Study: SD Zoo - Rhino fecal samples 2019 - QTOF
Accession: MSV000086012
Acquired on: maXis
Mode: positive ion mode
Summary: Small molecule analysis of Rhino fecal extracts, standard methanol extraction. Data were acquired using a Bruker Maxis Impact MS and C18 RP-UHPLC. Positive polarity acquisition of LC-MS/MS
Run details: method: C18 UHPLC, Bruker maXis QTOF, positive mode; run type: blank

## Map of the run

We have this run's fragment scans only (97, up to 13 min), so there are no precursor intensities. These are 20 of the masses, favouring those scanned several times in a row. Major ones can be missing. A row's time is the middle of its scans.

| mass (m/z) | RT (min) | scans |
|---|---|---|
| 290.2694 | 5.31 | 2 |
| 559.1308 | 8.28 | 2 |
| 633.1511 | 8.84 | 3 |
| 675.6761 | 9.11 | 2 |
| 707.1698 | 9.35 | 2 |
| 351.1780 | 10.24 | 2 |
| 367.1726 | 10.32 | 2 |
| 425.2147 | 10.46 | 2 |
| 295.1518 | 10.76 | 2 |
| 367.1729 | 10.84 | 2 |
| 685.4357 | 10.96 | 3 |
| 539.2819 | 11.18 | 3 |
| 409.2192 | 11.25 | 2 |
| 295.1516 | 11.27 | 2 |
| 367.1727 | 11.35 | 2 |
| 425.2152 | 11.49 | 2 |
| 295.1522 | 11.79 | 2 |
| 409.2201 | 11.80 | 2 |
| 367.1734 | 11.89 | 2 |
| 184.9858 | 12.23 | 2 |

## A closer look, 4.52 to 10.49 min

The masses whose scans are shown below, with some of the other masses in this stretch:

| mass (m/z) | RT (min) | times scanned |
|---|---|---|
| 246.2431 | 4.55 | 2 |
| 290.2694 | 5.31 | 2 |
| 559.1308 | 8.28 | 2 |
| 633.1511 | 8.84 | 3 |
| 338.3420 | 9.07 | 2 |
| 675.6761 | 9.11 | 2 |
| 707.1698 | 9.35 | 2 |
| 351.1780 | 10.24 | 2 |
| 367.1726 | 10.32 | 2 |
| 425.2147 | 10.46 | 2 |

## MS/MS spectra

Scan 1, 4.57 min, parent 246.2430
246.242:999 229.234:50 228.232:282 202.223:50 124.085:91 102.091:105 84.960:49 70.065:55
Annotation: Composition C14H32NO2+; not identified further. Confidence 1.00.
Peak formulas, by exact mass:
- 228.232 = C14H30NO+ (loss of H2O)
- 246.242 = C14H32NO2+ (precursor)

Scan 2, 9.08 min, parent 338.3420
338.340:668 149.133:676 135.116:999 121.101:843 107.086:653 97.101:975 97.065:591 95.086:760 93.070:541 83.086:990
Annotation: Composition C22H44NO+; not identified further. Confidence 1.00. Class: Fatty Acyls.
Peak formulas, by exact mass:
- 83.086 = C6H11+
- 93.070 = C7H9+
- 95.086 = C7H11+
- 97.065 = C6H9O+
- 97.101 = C7H13+
- 107.086 = C8H11+
- 121.101 = C9H13+
- 135.116 = C10H15+
- 149.133 = C11H17+
- 338.340 = C22H44NO+ (precursor)

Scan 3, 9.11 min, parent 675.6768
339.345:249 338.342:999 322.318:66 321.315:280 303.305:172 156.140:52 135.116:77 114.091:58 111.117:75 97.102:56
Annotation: Composition C44H87N2O2+; not identified further. Confidence 0.99. Class: Fatty Acyls.
Peak formulas, by exact mass:
- 97.102 = C7H13+
- 111.117 = C8H15+
- 114.091 = C6H12NO+
- 135.116 = C10H15+
- 156.140 = C9H18NO+
- 303.305 = C22H39+
- 321.315 = C22H41O+
- 338.342 = C22H44NO+

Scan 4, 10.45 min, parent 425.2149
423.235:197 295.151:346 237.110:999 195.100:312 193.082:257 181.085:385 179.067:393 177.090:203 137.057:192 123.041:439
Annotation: Likely formula C20H34O8 ([M+Na]+, ion C20H34NaO8+). Confidence 0.90.

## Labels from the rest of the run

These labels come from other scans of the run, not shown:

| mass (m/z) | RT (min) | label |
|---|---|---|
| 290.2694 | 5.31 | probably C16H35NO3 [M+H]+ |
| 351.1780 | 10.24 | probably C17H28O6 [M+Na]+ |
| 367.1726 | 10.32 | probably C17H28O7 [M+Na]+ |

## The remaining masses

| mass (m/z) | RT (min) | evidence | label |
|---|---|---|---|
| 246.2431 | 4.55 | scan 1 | C14H32NO2+ |
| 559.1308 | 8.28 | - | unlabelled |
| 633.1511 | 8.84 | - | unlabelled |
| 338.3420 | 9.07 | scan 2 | C22H44NO+ |
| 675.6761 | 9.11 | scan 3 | C44H87N2O2+ |
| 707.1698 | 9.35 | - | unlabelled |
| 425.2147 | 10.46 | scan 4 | probably C20H34O8 [M+Na]+ |